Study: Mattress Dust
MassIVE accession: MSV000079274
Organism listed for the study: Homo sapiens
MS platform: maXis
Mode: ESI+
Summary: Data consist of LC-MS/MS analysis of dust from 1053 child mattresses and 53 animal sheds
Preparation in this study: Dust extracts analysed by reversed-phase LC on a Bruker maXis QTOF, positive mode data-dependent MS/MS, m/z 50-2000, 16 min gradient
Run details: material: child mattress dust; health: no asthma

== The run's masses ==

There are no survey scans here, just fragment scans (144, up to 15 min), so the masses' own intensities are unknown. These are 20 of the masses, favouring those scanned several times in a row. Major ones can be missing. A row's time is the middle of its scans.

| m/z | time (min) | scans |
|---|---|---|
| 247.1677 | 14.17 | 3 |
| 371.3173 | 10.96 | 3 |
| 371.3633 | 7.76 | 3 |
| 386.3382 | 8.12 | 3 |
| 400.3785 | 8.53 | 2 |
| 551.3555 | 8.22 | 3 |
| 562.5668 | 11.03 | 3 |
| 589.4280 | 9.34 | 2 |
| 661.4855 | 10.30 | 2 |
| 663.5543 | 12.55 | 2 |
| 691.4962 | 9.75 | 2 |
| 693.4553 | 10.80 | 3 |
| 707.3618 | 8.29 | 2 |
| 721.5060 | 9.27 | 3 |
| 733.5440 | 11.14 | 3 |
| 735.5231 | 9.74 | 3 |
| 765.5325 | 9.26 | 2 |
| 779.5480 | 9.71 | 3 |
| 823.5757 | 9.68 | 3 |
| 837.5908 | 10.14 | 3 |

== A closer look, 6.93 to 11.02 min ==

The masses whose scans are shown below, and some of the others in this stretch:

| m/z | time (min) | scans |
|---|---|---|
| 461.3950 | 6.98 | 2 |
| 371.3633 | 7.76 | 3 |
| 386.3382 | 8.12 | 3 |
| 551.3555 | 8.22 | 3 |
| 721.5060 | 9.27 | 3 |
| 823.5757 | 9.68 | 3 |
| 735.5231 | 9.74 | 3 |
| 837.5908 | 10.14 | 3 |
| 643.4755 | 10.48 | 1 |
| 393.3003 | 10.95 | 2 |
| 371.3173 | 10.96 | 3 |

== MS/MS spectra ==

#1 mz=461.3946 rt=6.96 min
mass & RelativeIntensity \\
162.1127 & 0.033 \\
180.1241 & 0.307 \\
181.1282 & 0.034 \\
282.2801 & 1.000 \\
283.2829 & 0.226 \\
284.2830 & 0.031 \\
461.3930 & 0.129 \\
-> Candidate ion formulas, none certain: C25H53N2O5+ 0.12. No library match.

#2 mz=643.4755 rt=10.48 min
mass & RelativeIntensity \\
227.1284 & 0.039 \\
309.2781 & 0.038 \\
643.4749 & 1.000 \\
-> C34H68NaO9+; most likely C34H68O9 as [M+Na]+. No structure assigned. This ion alone may not settle the call. Confidence 0.76.
Assigned peaks: m/z 227.1284 C12H19O4+; m/z 643.4749 precursor

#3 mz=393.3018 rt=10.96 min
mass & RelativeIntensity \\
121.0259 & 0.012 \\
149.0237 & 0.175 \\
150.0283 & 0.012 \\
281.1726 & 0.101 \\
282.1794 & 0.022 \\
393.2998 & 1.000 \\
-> Ion formula C22H42NaO4+; adduct and structure open. This ion alone may not settle the call.

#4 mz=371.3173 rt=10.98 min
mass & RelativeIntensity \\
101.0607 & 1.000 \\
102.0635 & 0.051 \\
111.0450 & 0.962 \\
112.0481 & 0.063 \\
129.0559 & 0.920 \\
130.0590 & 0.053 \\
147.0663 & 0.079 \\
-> [M+H]+ of C22H42O4; best candidate, uncertain: Di(2-ethylhexyl) adipate, CCCCC(CC)COC(=O)CCCCC(=O)OCC(CC)CCCC. Confidence 0.65. Likely class: Fatty Acyls. A better scan would help confirm this.
Possible structures for C22H42O4 [M+H]+ (probability): Di(2-ethylhexyl) adipate, CCCCC(CC)COC(=O)CCCCC(=O)OCC(CC)CCCC: 65%; Dioctyl adipate, CCCCCCCCOC(=O)CCCCC(=O)OCCCCCCCC: 8%; other: 27%
Assigned peaks: m/z 101.0607 C5H9O2+; m/z 111.0450 C6H7O2+; m/z 129.0559 C6H9O3+; m/z 147.0663 C6H11O4+

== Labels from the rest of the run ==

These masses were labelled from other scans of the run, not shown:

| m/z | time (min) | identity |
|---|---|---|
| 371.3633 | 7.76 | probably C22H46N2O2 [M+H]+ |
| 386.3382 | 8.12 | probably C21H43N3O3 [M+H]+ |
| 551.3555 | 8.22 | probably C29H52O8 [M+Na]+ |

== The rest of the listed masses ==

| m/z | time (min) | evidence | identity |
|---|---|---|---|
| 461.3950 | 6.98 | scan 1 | unknown |
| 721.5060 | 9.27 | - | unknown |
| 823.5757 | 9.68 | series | probably a PEG-type polymer or detergent, in a series 44.026 Da apart in neutral mass |
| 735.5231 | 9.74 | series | probably a PEG-type polymer or detergent, in a series 44.026 Da apart in neutral mass |
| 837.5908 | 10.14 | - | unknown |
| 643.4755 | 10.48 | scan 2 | probably C34H68O9 [M+Na]+ |
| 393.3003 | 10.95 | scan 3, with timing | probably [M+Na]+ of the molecule that gives 371.3173 (tentatively Di(2-ethylhexyl) adipate), usually a lab contaminant |
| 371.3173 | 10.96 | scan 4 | tentatively Di(2-ethylhexyl) adipate, C22H42O4 [M+H]+, usually a lab contaminant |

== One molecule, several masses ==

- At 10.96 min, 2 masses probably come from one molecule, tentatively Di(2-ethylhexyl) adipate (C22H42O4), usually a lab contaminant: 371.3173 [M+H]+ and 393.3003 [M+Na]+.